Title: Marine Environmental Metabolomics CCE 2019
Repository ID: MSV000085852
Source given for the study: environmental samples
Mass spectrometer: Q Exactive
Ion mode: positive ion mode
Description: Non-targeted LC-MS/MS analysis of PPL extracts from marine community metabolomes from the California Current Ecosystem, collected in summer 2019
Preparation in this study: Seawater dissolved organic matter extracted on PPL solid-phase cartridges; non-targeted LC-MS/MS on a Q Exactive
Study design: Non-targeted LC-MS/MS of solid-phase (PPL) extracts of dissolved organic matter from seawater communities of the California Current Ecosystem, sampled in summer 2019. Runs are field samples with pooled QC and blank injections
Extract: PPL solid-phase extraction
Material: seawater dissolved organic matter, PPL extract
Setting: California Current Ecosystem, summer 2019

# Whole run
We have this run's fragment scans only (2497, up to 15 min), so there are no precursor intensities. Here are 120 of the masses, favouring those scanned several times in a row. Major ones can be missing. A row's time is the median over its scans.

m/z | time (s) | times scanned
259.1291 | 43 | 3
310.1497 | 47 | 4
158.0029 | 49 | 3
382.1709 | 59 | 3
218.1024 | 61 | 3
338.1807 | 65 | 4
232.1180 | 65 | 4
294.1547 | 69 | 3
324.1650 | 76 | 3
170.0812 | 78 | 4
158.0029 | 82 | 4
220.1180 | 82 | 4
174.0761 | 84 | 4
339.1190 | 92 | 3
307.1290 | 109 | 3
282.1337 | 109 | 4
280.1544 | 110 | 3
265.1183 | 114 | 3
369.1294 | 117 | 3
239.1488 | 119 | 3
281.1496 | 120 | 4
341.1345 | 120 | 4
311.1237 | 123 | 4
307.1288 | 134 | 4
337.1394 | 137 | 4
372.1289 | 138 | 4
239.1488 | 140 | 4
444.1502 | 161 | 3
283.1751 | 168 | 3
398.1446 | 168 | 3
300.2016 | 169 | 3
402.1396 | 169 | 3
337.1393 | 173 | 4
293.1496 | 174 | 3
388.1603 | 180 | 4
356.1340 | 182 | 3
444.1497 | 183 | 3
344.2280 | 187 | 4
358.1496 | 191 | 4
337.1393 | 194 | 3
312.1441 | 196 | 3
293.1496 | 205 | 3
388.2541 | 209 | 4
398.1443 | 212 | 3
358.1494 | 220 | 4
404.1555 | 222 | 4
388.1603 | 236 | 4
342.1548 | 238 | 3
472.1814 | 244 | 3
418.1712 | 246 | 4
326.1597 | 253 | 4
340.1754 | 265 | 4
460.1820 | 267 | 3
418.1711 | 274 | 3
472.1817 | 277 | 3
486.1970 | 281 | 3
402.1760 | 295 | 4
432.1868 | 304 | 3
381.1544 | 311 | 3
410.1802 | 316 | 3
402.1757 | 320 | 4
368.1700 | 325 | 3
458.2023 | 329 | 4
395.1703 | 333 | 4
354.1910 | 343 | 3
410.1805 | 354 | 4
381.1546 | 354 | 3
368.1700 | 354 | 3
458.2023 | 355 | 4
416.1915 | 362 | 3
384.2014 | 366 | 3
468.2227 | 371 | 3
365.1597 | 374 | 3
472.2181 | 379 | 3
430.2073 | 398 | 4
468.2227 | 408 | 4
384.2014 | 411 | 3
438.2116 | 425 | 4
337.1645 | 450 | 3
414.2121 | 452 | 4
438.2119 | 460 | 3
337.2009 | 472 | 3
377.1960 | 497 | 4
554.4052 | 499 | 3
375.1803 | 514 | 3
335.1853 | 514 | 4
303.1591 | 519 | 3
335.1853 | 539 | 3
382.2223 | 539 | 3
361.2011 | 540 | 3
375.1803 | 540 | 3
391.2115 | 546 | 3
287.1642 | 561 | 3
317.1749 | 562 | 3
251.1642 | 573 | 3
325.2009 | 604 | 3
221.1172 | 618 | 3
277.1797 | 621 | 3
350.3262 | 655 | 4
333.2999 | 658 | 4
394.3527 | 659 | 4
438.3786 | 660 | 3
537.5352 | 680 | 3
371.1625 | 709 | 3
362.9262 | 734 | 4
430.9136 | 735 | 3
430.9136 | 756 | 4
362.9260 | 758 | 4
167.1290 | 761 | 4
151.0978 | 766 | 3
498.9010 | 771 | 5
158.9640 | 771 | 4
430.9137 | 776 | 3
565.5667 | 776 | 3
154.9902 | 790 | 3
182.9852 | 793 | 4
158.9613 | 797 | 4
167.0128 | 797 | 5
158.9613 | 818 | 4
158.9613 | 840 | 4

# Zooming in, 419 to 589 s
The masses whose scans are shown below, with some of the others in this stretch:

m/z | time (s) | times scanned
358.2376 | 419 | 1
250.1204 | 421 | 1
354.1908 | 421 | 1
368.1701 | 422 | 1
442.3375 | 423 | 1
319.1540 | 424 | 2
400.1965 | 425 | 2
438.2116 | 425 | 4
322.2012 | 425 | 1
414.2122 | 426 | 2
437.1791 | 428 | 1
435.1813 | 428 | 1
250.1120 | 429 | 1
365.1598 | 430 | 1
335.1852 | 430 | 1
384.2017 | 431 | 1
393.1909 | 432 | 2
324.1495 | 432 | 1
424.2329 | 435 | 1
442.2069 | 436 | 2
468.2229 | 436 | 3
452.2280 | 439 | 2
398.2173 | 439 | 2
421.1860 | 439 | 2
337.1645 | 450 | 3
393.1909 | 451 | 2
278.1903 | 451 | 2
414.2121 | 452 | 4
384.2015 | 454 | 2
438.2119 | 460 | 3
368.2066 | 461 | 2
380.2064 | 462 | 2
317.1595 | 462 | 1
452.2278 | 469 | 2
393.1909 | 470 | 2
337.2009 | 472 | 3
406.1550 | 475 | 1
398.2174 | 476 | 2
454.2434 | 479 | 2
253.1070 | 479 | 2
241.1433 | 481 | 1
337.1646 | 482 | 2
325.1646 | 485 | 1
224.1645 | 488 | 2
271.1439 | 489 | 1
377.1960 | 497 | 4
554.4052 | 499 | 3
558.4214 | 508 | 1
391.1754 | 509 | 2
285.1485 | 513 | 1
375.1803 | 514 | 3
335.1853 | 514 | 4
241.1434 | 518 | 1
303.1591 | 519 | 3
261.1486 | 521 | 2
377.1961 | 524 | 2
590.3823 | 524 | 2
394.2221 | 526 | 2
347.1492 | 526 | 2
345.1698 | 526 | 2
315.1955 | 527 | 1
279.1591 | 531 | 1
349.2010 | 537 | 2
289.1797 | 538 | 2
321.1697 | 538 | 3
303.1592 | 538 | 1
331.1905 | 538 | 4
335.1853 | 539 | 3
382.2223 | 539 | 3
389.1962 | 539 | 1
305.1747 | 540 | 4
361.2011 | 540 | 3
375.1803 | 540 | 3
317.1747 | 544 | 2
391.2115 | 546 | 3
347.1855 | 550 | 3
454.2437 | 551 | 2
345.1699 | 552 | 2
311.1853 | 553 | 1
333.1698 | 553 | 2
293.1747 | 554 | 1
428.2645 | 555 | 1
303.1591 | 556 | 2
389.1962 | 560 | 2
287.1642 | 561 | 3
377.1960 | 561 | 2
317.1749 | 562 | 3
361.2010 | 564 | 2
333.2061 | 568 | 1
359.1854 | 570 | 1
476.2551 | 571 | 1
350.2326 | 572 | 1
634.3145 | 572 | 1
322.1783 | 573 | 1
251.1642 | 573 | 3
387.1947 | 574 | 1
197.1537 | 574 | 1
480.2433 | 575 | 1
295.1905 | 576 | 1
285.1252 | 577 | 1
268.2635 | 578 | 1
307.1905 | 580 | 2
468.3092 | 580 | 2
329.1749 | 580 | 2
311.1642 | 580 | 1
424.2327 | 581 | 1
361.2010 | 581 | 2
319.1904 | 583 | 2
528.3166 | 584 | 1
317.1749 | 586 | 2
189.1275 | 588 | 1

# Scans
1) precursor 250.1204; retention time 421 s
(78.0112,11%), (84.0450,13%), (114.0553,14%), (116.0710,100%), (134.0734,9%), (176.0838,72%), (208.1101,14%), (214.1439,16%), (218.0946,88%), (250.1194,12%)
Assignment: Likely formula C11H20ClNO3 ([M+H]+, ion C11H21ClNO3+). Estimated probability 0.88.
Assigned peaks: m/z 250.1194 precursor; m/z 218.0946 C10H17ClNO2+ (CH4O lost); m/z 214.1439 C11H20NO3+ (HCl lost); m/z 208.1101 C9H19ClNO2+ (C2H2O lost); m/z 176.0838 C8H15ClNO+ (C3H6O2 lost); m/z 134.0734 C6H13ClN+ (C5H8O3 lost); m/z 116.0710 C5H10NO2+ (C6H11ClO lost); m/z 114.0553 C5H8NO2+ (C6H13ClO lost); m/z 84.0450 C4H6NO+ (C7H15ClO2 lost); m/z 78.0112 C2H5ClN+ (C9H16O3 lost)

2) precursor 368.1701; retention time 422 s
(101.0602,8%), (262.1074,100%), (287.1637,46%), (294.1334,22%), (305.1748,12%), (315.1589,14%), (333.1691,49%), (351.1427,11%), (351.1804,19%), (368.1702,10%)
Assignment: Best ion formula, uncertain: C18H26NO7+.

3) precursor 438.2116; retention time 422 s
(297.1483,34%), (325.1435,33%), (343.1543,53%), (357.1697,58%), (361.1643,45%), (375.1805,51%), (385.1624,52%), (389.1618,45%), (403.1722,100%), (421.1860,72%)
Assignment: Likely formula C22H28O8 ([M+NH4]+, ion C22H32NO8+). Estimated probability 0.96. Likely class: Prenol lipids.
Assigned peaks: m/z 421.1860 C22H29O8+ (NH3 lost); m/z 389.1618 C21H25O7+; m/z 375.1805 C21H27O6+ (CH5NO2 lost); m/z 357.1697 C21H25O5+; m/z 343.1543 C20H23O5+; m/z 325.1435 C20H21O4+

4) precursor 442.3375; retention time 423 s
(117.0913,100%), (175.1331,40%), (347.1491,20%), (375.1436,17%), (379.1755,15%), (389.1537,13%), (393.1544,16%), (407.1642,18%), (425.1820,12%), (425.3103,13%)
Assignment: Likely PPG (7), CC(O)COC(C)COC(C)COC(C)COC(C)COC(C)COC(C)CO or a close isomer (C21H44O8, [M+NH4]+). Some main peaks are unassigned, so the spectrum may be mixed.

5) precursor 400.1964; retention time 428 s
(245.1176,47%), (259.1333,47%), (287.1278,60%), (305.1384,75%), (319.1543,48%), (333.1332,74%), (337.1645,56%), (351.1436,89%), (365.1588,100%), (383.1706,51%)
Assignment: Likely formula C19H26O8 ([M+NH4]+, ion C19H30NO8+). Estimated probability 0.96.
Assigned peaks: m/z 383.1706 C19H27O8+ (NH3 lost); m/z 337.1645 C18H25O6+ (CH5NO2 lost); m/z 333.1332 C18H21O6+; m/z 319.1543 C18H23O5+; m/z 305.1384 C17H21O5+; m/z 287.1278 C17H19O4+; m/z 259.1333 C16H19O3+

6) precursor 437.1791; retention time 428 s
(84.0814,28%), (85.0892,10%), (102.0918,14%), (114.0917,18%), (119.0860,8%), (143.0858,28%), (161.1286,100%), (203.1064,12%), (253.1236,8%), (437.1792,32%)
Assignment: Low-mass fragments fit 143.0858 C11H11+, 119.0860 C9H11+, 114.0917 C6H12NO+, 102.0918 C5H12NO+, 84.0814 C5H10N+. Commonly read as 84.0814 (lysine or pipecolate immonium), though other structures fit. Formula: undetermined. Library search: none.

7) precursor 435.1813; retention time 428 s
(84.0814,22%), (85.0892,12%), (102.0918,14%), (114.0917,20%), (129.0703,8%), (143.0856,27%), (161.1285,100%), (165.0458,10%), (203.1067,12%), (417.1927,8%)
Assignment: Low-mass fragments fit 143.0856 C11H11+, 129.0703 C10H9+, 114.0917 C6H12NO+, 102.0918 C5H12NO+, 84.0814 C5H10N+. Commonly read as 84.0814 (lysine or pipecolate immonium), though other structures fit. Formula: undetermined. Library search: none.

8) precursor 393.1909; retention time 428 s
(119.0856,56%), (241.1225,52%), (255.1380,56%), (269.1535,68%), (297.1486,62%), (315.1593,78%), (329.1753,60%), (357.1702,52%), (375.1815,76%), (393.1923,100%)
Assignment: Likely formula C21H28O7 ([M+H]+, ion C21H29O7+). Estimated probability 0.75.
Assigned peaks: m/z 393.1923 precursor; m/z 375.1815 C21H27O6+ (H2O lost); m/z 357.1702 C21H25O5+ (2 H2O lost); m/z 329.1753 C20H25O4+ (CH2O2 + H2O lost); m/z 315.1593 C19H23O4+ (C2H6O3 lost); m/z 297.1486 C19H21O3+; m/z 255.1380 C17H19O2+ (C4H10O5 lost); m/z 241.1225 C16H17O2+ (C5H12O5 lost); m/z 119.0856 C9H11+

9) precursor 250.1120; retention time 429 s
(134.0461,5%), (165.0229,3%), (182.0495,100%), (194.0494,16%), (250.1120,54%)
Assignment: Tentatively N-(3-methylbut-2-enyl)-2-methylsulfanyl-7H-purin-6-amine, CSc1nc(NCC=C(C)C)c2[nH]cnc2n1 (C11H15N5S, [M+H]+). Estimated probability 0.61.
Ranked candidates for C11H15N5S [M+H]+: N-(3-methylbut-2-enyl)-2-methylsulfanyl-7H-purin-6-amine, CSc1nc(NCC=C(C)C)c2[nH]cnc2n1: 0.61; other: 0.39
Assigned peaks: m/z 250.1120 precursor; m/z 194.0494 C7H8N5S+ (C4H8 lost); m/z 182.0495 C6H8N5S+ (C5H8 lost); m/z 134.0461 C5H4N5+ (C6H12S lost)

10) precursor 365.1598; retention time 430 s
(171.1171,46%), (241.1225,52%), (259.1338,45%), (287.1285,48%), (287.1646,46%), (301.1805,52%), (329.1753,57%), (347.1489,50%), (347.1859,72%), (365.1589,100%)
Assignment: Likely formula C19H24O7 ([M+H]+, ion C19H25O7+). Estimated probability 0.85.
Assigned peaks: m/z 365.1589 precursor; m/z 347.1489 C19H23O6+ (H2O lost); m/z 287.1646 C18H23O3+ (CH2O4 lost); m/z 287.1285 C17H19O4+ (C2H6O3 lost); m/z 259.1338 C16H19O3+ (C3H6O4 lost); m/z 241.1225 C16H17O2+ (C3H8O5 lost); m/z 171.1171 C13H15+ (C6H10O7 lost)

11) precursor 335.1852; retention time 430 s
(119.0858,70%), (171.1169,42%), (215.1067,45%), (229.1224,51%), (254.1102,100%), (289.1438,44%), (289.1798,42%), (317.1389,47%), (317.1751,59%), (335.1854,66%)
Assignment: The ion is C19H27O5+. Estimated probability 0.99.
Ranked candidates for C19H26O5 [M+H]+: CC(C)C1OC(=O)C=C2C1CC1OC(=O)C3(C)C(O)CCC2(C)C13: 0.06; gibberellin A10, CC1(O)CC23CC1CCC2C12CCCC(C)(C(=O)O1)C2C3C(=O)O: 0.06; other: 0.88
Assigned peaks: m/z 335.1854 precursor; m/z 317.1751 C19H25O4+ (H2O lost); m/z 289.1798 C18H25O3+ (CH2O2 lost); m/z 289.1438 C17H21O4+ (C2H6O lost); m/z 229.1224 C15H17O2+ (C4H10O3 lost); m/z 215.1067 C14H15O2+ (C5H12O3 lost); m/z 171.1169 C13H15+ (C6H12O5 lost); m/z 119.0858 C9H11+

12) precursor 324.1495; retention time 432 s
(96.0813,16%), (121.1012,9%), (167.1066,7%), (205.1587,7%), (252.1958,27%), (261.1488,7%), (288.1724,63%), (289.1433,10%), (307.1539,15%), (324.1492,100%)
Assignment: Low-mass fragments fit 121.1012 C9H13+, 96.0813 C6H10N+. Formula: undetermined. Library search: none.

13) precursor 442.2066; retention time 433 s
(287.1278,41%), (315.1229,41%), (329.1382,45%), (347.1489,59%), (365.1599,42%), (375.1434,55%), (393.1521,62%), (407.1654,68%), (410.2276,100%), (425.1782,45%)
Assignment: The ion is C21H32NO9+.

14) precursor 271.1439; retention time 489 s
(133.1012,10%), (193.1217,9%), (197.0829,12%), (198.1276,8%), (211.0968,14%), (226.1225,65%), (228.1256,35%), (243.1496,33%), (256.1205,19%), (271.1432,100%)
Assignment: Neutral losses: CO to 243.1496, CH3NO to 226.1225. Low-mass fragments fit 133.1012 C10H13+. Formula: undetermined. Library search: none.

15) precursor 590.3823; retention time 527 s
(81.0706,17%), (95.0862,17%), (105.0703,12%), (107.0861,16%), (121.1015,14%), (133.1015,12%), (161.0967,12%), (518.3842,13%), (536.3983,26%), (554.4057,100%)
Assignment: Low-mass fragments fit 133.1015 C10H13+, 121.1015 C9H13+, 107.0861 C8H11+, 105.0703 C8H9+, 95.0862 C7H11+, 81.0706 C6H9+. Formula: undetermined. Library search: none.

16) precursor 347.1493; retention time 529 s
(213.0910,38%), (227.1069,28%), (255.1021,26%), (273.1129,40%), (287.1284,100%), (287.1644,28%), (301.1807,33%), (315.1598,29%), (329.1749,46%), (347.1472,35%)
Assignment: Best ion formula, uncertain: C19H23O6+. This scan alone may not settle the call. Estimated probability 0.73.
Assigned peaks: m/z 347.1472 precursor; m/z 287.1284 C17H19O4+ (C2H4O2 lost); m/z 273.1129 C16H17O4+ (C3H6O2 lost); m/z 255.1021 C16H15O3+ (C3H8O3 lost); m/z 227.1069 C15H15O2+ (C4H8O4 lost); m/z 213.0910 C14H13O2+ (C5H10O4 lost)

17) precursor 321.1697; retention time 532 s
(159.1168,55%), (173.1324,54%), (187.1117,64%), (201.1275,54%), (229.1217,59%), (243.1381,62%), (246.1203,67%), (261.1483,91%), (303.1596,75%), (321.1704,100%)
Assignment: The ion is C18H25O5+. Estimated probability 0.99.
Assigned peaks: m/z 321.1704 precursor; m/z 303.1596 C18H23O4+ (H2O lost); m/z 243.1381 C16H19O2+ (C2H6O3 lost); m/z 201.1275 C14H17O+ (C4H8O4 lost); m/z 187.1117 C13H15O+ (C5H10O4 lost); m/z 173.1324 C13H17+ (C5H8O5 lost); m/z 159.1168 C12H15+ (C6H10O5 lost)

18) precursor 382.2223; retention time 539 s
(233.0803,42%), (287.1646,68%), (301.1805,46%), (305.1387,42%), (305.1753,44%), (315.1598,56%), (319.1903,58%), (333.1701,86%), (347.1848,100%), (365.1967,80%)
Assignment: Likely formula C20H28O6 ([M+NH4]+, ion C20H32NO6+). Estimated probability 0.97.
Assigned peaks: m/z 365.1967 C20H29O6+ (NH3 lost); m/z 333.1701 C19H25O5+; m/z 319.1903 C19H27O4+ (CH5NO2 lost); m/z 315.1598 C19H23O4+; m/z 305.1753 C18H25O4+ (C2H7NO2 lost); m/z 305.1387 C17H21O5+; m/z 301.1805 C19H25O3+; m/z 287.1646 C18H23O3+

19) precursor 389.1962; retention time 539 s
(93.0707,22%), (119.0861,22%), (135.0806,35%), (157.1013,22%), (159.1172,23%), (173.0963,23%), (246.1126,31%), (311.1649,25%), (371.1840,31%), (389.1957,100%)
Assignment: Likely Quassin, COC1=C(C)C2CC(=O)OC3CC4C(C)=CC(OC)C(=O)C4(C)C(C1=O)C32C (C22H28O6, [M+H]+). Estimated probability 0.75.
Ranked candidates for C22H28O6 [M+H]+: Quassin, COC1=C(C)C2CC(=O)OC3CC4C(C)=CC(OC)C(=O)C4(C)C(C1=O)C32C: 0.75; COC1=CC(C)C2CC3OC(=O)C=C4C(C)C5OCOC5C(C43C)C2(C)C1=O: 0.11; other: 0.14
Assigned peaks: m/z 389.1957 precursor; m/z 311.1649 C20H23O3+ (C2H6O3 lost); m/z 159.1172 C12H15+; m/z 157.1013 C12H13+; m/z 135.0806 C9H11O+; m/z 119.0861 C9H11+; m/z 93.0707 C7H9+

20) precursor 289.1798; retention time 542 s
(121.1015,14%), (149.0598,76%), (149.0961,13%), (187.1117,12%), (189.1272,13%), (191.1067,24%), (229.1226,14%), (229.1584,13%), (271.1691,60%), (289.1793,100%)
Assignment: Likely formula C18H24O3 ([M+H]+, ion C18H25O3+). Estimated probability 0.88.
Assigned peaks: m/z 289.1793 precursor; m/z 229.1226 C15H17O2+ (C3H8O lost); m/z 191.1067 C12H15O2+ (C6H10O lost); m/z 189.1272 C13H17O+ (C5H8O2 lost); m/z 187.1117 C13H15O+ (C5H10O2 lost); m/z 149.0961 C10H13O+ (C8H12O2 lost); m/z 149.0598 C9H9O2+ (C9H16O lost); m/z 121.1015 C9H13+ (C9H12O3 lost)

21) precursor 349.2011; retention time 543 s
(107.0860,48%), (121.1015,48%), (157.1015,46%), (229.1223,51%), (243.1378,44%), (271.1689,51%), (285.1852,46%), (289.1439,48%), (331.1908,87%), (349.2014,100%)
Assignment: Likely formula C20H28O5 ([M+H]+, ion C20H29O5+). Estimated probability 0.84.
Assigned peaks: m/z 349.2014 precursor; m/z 331.1908 C20H27O4+ (H2O lost); m/z 289.1439 C17H21O4+ (C3H8O lost); m/z 285.1852 C19H25O2+ (CH2O2 + H2O lost); m/z 229.1223 C15H17O2+ (C5H12O3 lost); m/z 157.1015 C12H13+ (C8H16O5 lost); m/z 121.1015 C9H13+; m/z 107.0860 C8H11+

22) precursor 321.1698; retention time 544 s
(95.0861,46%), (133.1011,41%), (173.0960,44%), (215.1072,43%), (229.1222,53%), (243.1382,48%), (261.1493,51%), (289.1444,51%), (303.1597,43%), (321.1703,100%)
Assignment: Likely formula C18H24O5 ([M+H]+, ion C18H25O5+). Estimated probability 0.87.
Assigned peaks: m/z 321.1703 precursor; m/z 303.1597 C18H23O4+ (H2O lost); m/z 289.1444 C17H21O4+ (CH4O lost); m/z 261.1493 C16H21O3+ (C2H4O2 lost); m/z 243.1382 C16H19O2+ (C2H6O3 lost); m/z 229.1222 C15H17O2+ (C3H8O3 lost); m/z 215.1072 C14H15O2+ (C4H10O3 lost); m/z 133.1011 C10H13+ (C8H12O5 lost); m/z 95.0861 C7H11+

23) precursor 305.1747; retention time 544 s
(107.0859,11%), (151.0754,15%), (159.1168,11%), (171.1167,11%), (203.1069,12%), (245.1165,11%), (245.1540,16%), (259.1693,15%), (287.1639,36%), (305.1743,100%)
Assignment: The ion is C18H25O4+. Estimated probability 1.00.
Assigned peaks: m/z 305.1743 precursor; m/z 259.1693 C17H23O2+ (CH2O2 lost); m/z 245.1540 C16H21O2+ (C2H4O2 lost); m/z 203.1069 C13H15O2+ (C5H10O2 lost); m/z 171.1167 C13H15+ (C5H10O4 lost); m/z 159.1168 C12H15+ (C6H10O4 lost); m/z 151.0754 C9H11O2+ (C9H14O2 lost); m/z 107.0859 C8H11+ (C10H14O4 lost)

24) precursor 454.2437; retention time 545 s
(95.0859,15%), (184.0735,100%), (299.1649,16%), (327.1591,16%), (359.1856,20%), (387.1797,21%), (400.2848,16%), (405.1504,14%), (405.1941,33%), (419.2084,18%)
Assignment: Neutral losses: H2O + NH3 to 419.2084. Low-mass fragments fit 95.0859 C7H11+. Formula: undetermined. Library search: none.

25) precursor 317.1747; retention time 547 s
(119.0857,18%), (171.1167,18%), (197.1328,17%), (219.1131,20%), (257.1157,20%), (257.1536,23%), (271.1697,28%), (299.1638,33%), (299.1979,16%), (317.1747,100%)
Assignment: Likely formula C19H24O4 ([M+H]+, ion C19H25O4+). Estimated probability 0.73.
Assigned peaks: m/z 317.1747 precursor; m/z 271.1697 C18H23O2+ (CH2O2 lost); m/z 257.1536 C17H21O2+ (C2H4O2 lost); m/z 197.1328 C15H17+ (C4H8O4 lost); m/z 171.1167 C13H15+ (C6H10O4 lost); m/z 119.0857 C9H11+ (C10H14O4 lost)

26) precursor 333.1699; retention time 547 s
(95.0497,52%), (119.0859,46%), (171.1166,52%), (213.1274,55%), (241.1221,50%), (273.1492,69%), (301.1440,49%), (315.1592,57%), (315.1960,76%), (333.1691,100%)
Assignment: The ion is C19H25O5+. Estimated probability 1.00.
Assigned peaks: m/z 333.1691 precursor; m/z 315.1592 C19H23O4+ (H2O lost); m/z 301.1440 C18H21O4+ (CH4O lost); m/z 273.1492 C17H21O3+ (C2H4O2 lost); m/z 213.1274 C15H17O+ (C4H8O4 lost); m/z 171.1166 C13H15+ (C6H10O5 lost); m/z 119.0859 C9H11+; m/z 95.0497 C6H7O+

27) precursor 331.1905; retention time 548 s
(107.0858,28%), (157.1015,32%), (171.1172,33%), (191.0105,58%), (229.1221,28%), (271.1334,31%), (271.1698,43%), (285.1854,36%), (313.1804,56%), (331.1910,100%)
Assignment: The ion is C20H27O4+. Estimated probability 1.00.
Assigned peaks: m/z 331.1910 precursor; m/z 313.1804 C20H25O3+ (H2O lost); m/z 285.1854 C19H25O2+ (CH2O2 lost); m/z 271.1698 C18H23O2+ (C2H4O2 lost); m/z 271.1334 C17H19O3+ (C3H8O lost); m/z 171.1172 C13H15+ (C7H12O4 lost); m/z 157.1015 C12H13+ (C8H14O4 lost); m/z 107.0858 C8H11+

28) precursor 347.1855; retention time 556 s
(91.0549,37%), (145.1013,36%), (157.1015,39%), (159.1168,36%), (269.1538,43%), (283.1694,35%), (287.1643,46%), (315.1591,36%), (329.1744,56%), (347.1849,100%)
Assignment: The ion is C20H27O5+. Estimated probability 1.00.
Assigned peaks: m/z 347.1849 precursor; m/z 315.1591 C19H23O4+ (CH4O lost); m/z 287.1643 C18H23O3+ (C2H4O2 lost); m/z 283.1694 C19H23O2+ (CH2O2 + H2O lost); m/z 269.1538 C18H21O2+ (C2H6O3 lost); m/z 159.1168 C12H15+ (C8H12O5 lost); m/z 157.1015 C12H13+ (C8H14O5 lost); m/z 91.0549 C7H7+

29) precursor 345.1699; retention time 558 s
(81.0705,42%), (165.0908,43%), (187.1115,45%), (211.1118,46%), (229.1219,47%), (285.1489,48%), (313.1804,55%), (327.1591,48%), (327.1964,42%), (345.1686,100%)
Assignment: The ion is C20H25O5+. Estimated probability 1.00.
Assigned peaks: m/z 345.1686 precursor; m/z 327.1591 C20H23O4+ (H2O lost); m/z 285.1489 C18H21O3+ (C2H4O2 lost); m/z 211.1118 C15H15O+ (C5H10O4 lost); m/z 187.1115 C13H15O+ (C7H10O4 lost); m/z 165.0908 C10H13O2+ (C10H12O3 lost); m/z 81.0705 C6H9+

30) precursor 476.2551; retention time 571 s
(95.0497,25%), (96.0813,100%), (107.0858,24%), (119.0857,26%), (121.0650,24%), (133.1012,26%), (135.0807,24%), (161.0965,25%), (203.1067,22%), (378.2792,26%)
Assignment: Neutral losses: H3PO4 to 378.2792. Low-mass fragments fit 135.0807 C9H11O+, 133.1012 C10H13+, 121.0650 C8H9O+, 119.0857 C9H11+, 107.0858 C8H11+, 96.0813 C6H10N+, 95.0497 C6H7O+. Tentative formulas, best first: C26H39NO5P+, score 0.08. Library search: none.

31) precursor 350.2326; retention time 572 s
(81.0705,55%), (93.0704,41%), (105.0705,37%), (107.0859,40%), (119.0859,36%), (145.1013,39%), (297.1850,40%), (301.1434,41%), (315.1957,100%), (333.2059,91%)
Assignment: Best ion formula, uncertain: C20H32NO4+. Another ion of the same compound would help confirm this. Estimated probability 0.67.
Assigned peaks: m/z 315.1957 C20H27O3+ (H2O + NH3 lost); m/z 297.1850 C20H25O2+ (2 H2O + NH3 lost); m/z 119.0859 C9H11+; m/z 107.0859 C8H11+; m/z 105.0705 C8H9+; m/z 93.0704 C7H9+; m/z 81.0705 C6H9+

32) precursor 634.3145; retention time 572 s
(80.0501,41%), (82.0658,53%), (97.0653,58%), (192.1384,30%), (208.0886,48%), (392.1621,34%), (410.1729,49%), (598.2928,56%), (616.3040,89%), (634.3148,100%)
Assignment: Tentative formulas, best first: C33H49NO9P+, score 0.72; C38H45NNaO6+, score 0.21. The first would be C33H48NO9P as [M+H]+. Assuming C33H49NO9P+: assigned product ions: 616.3040 C33H47NO8P+, 598.2928 C33H45NO7P+, 410.1729 C20H29NO6P+, 392.1621 C20H27NO5P+, 192.1384 C12H18NO+, 97.0653 C6H9O+, 82.0658 C5H8N+, 80.0501 C5H6N+. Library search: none.

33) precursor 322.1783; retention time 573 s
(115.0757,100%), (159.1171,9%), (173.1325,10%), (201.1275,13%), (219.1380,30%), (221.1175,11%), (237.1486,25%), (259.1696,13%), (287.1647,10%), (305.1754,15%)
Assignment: Low-mass fragments fit 173.1325 C13H17+, 159.1171 C12H15+, 115.0757 C6H11O2+. Formula: undetermined. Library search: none.

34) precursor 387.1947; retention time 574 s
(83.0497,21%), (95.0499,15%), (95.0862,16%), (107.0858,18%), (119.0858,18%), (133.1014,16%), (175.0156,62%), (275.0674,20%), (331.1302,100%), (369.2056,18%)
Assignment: Likely formula C21H32O4 ([M+K]+, ion C21H32KO4+). This scan alone may not settle the call. Estimated probability 0.77.
Assigned peaks: m/z 175.0156 C8H8KO2+; m/z 133.1014 C10H13+; m/z 119.0858 C9H11+; m/z 107.0858 C8H11+; m/z 95.0862 C7H11+; m/z 95.0499 C6H7O+; m/z 83.0497 C5H7O+

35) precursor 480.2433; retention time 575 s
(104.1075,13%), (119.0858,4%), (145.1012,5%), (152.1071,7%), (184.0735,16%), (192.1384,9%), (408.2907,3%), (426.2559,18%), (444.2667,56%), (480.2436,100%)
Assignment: Low-mass fragments fit 119.0858 C9H11+, 104.1075 C5H14NO+. Commonly read as 104.1075 (choline), though other structures fit. Formula: undetermined. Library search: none.

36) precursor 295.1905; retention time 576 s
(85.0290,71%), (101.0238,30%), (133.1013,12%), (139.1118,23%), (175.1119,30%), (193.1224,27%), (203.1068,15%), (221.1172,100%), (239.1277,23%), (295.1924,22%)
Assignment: Likely formula C17H26O4 ([M+H]+, ion C17H27O4+). Estimated probability 0.87.
Assigned peaks: m/z 295.1924 precursor; m/z 239.1277 C13H19O4+ (C4H8 lost); m/z 221.1172 C13H17O3+ (C4H10O lost); m/z 193.1224 C12H17O2+ (C5H10O2 lost); m/z 175.1119 C12H15O+ (C5H12O3 lost); m/z 139.1118 C9H15O+ (C8H12O3 lost); m/z 133.1013 C10H13+ (C7H14O4 lost); m/z 101.0238 C4H5O3+ (C13H22O lost); m/z 85.0290 C4H5O2+

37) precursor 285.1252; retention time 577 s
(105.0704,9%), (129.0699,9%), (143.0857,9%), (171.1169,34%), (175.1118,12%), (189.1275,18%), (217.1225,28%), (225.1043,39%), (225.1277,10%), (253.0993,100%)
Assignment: Best ion formula, uncertain: C15H22ClO3+. Estimated probability 0.64.
Assigned peaks: m/z 253.0993 C14H18ClO2+ (CH4O lost); m/z 225.1043 C13H18ClO+ (C2H4O2 lost); m/z 217.1225 C14H17O2+; m/z 189.1275 C13H17O+ (C2H5ClO2 lost); m/z 175.1118 C12H15O+ (C3H7ClO2 lost); m/z 171.1169 C13H15+; m/z 143.0857 C11H11+; m/z 129.0699 C10H9+; m/z 105.0704 C8H9+ (C7H13ClO3 lost)

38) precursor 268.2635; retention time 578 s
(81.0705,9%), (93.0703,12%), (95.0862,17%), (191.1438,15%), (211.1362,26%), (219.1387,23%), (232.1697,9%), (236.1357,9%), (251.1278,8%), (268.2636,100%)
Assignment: The ion is C17H34NO+. This scan alone may not settle the call.

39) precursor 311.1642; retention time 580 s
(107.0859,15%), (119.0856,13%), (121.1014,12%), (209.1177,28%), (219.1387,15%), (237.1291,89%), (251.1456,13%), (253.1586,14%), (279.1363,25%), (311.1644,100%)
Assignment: Best ion formula, uncertain: C20H23O3+. This scan alone may not settle the call. Estimated probability 0.74.
Assigned peaks: m/z 311.1644 precursor; m/z 253.1586 C18H21O+ (C2H2O2 lost); m/z 237.1291 C17H17O+ (C3H6O2 lost); m/z 219.1387 C14H19O2+ (C6H4O lost); m/z 209.1177 C12H17O3+ (C8H6 lost); m/z 121.1014 C9H13+ (C11H10O3 lost); m/z 119.0856 C9H11+ (C11H12O3 lost); m/z 107.0859 C8H11+

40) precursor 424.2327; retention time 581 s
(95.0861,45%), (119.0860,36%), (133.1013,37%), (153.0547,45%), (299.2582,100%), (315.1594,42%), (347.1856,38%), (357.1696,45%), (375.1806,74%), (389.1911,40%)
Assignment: Likely formula C22H30O7 ([M+NH4]+, ion C22H34NO7+). Estimated probability 0.97.
Assigned peaks: m/z 375.1806 C21H27O6+; m/z 357.1696 C21H25O5+; m/z 347.1856 C20H27O5+ (C2H7NO2 lost); m/z 315.1594 C19H23O4+; m/z 153.0547 C8H9O3+; m/z 133.1013 C10H13+; m/z 119.0860 C9H11+; m/z 95.0861 C7H11+

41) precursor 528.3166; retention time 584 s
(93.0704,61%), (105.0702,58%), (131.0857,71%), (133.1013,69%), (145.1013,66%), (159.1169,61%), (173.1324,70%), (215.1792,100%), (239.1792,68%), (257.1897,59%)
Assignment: Best ion formula, uncertain: C27H46NO9+. Estimated probability 0.60.
Assigned peaks: m/z 215.1792 C16H23+; m/z 173.1324 C13H17+; m/z 159.1169 C12H15+; m/z 133.1013 C10H13+; m/z 131.0857 C10H11+; m/z 105.0702 C8H9+; m/z 93.0704 C7H9+

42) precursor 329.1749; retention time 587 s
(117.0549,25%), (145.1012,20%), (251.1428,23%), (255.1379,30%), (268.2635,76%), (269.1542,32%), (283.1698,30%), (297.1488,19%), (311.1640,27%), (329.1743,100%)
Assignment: The ion is C20H25O4+. Estimated probability 1.00.
Assigned peaks: m/z 329.1743 precursor; m/z 297.1488 C19H21O3+ (CH4O lost); m/z 283.1698 C19H23O2+ (CH2O2 lost); m/z 269.1542 C18H21O2+ (C2H4O2 lost); m/z 255.1379 C17H19O2+ (C3H6O2 lost); m/z 117.0549 C5H9O3+

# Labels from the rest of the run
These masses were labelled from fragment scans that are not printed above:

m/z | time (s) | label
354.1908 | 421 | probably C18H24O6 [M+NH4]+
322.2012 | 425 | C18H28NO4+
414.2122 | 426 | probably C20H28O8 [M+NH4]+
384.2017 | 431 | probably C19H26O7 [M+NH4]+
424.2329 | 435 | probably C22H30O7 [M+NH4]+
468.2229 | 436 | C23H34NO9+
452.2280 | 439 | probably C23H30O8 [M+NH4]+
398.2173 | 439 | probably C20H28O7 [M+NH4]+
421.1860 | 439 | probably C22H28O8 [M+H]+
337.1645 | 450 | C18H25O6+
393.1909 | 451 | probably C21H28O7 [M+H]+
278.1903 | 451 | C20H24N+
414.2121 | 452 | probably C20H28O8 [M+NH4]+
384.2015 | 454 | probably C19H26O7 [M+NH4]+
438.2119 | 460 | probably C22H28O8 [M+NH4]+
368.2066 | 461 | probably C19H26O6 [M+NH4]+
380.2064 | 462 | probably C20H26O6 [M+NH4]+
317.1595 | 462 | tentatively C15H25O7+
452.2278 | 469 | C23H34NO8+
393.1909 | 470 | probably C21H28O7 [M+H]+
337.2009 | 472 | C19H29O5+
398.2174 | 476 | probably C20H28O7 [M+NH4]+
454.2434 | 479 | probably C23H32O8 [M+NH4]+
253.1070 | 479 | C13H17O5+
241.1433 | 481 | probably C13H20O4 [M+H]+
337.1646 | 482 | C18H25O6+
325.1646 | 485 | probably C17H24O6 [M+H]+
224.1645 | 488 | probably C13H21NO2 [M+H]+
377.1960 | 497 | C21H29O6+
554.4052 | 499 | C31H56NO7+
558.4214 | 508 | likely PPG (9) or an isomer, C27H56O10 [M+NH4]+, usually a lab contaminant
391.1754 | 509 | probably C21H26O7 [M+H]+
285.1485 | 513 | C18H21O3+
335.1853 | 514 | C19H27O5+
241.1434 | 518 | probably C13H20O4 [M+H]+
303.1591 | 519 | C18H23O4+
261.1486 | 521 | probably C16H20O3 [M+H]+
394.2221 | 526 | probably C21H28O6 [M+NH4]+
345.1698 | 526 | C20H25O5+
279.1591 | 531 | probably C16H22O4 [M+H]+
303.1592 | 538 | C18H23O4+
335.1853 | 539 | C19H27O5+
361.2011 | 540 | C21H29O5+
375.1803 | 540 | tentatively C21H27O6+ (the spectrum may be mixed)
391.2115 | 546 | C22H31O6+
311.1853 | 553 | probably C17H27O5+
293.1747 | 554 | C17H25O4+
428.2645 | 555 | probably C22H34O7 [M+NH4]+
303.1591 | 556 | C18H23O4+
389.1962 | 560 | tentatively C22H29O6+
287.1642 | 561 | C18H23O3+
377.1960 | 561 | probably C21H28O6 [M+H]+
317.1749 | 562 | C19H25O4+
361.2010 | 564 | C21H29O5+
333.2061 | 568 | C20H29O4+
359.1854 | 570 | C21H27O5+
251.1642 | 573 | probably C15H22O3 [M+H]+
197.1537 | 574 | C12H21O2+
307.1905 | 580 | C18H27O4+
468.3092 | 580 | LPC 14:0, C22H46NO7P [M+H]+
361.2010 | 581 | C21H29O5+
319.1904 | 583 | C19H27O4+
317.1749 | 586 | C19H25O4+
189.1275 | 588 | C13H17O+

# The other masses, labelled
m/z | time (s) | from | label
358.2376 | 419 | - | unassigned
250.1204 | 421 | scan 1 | probably C11H20ClNO3 [M+H]+
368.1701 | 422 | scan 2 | tentatively C18H26NO7+
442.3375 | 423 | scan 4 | likely PPG (7) or an isomer, C21H44O8 [M+NH4]+ (the spectrum may be mixed), usually a lab contaminant
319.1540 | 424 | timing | probably [M+H-H2O]+ of the molecule that gives 354.1908 (C18H24O6)
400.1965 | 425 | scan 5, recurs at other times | probably C19H26O8 [M+NH4]+ (perhaps background, or a peak's tail)
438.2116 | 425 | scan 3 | probably C22H28O8 [M+NH4]+
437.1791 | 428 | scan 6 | unassigned
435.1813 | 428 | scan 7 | unassigned
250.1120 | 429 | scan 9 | tentatively N-(3-methylbut-2-enyl)-2-methylsulfanyl-7H-purin-6-amine, C11H15N5S [M+H]+
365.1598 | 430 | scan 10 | probably C19H24O7 [M+H]+
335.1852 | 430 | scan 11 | C19H27O5+
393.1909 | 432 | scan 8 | probably C21H28O7 [M+H]+
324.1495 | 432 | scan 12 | unassigned
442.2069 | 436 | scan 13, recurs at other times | probably C21H32NO9+ (perhaps background, or a peak's tail)
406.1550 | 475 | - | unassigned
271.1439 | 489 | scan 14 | unassigned
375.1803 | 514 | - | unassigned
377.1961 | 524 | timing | probably [M+H]+ of the molecule that gives 394.2221 (C21H28O6)
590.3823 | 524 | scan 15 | unassigned
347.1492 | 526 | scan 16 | tentatively C19H23O6+
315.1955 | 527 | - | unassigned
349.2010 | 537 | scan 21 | probably C20H28O5 [M+H]+
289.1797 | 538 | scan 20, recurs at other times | probably C18H24O3 [M+H]+ (perhaps background, or a peak's tail)
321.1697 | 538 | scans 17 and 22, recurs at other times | probably C18H24O5 [M+H]+ (perhaps background, or a peak's tail)
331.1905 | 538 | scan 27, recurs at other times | C20H27O4+ (perhaps background, or a peak's tail)
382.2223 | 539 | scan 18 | probably C20H28O6 [M+NH4]+
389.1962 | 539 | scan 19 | likely Quassin, C22H28O6 [M+H]+
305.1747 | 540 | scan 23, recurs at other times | C18H25O4+ (perhaps background, or a peak's tail)
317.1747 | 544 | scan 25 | probably C19H24O4 [M+H]+
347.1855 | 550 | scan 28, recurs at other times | C20H27O5+ (perhaps background, or a peak's tail)
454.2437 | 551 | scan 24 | unassigned
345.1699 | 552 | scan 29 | C20H25O5+
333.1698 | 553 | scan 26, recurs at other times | C19H25O5+ (perhaps background, or a peak's tail)
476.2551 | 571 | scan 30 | unassigned
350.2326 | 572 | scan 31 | tentatively C20H32NO4+
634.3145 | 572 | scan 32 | unassigned
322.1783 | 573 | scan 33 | unassigned
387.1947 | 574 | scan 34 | probably C21H32O4 [M+K]+
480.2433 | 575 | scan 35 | unassigned
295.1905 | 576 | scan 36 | probably C17H26O4 [M+H]+
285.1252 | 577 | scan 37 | tentatively C15H22ClO3+
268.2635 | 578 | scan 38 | probably C17H34NO+
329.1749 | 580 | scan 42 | C20H25O4+
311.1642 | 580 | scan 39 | tentatively C20H23O3+
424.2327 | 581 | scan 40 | probably C22H30O7 [M+NH4]+
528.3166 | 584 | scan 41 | tentatively C27H46NO9+

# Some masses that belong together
- At 421 s, 2 masses probably come from one molecule, C18H24O6: 354.1908 [M+NH4]+ and 319.1540 [M+H-H2O]+.
- At 526 s, 2 masses probably come from one molecule, C21H28O6: 394.2221 [M+NH4]+ and 377.1961 [M+H]+.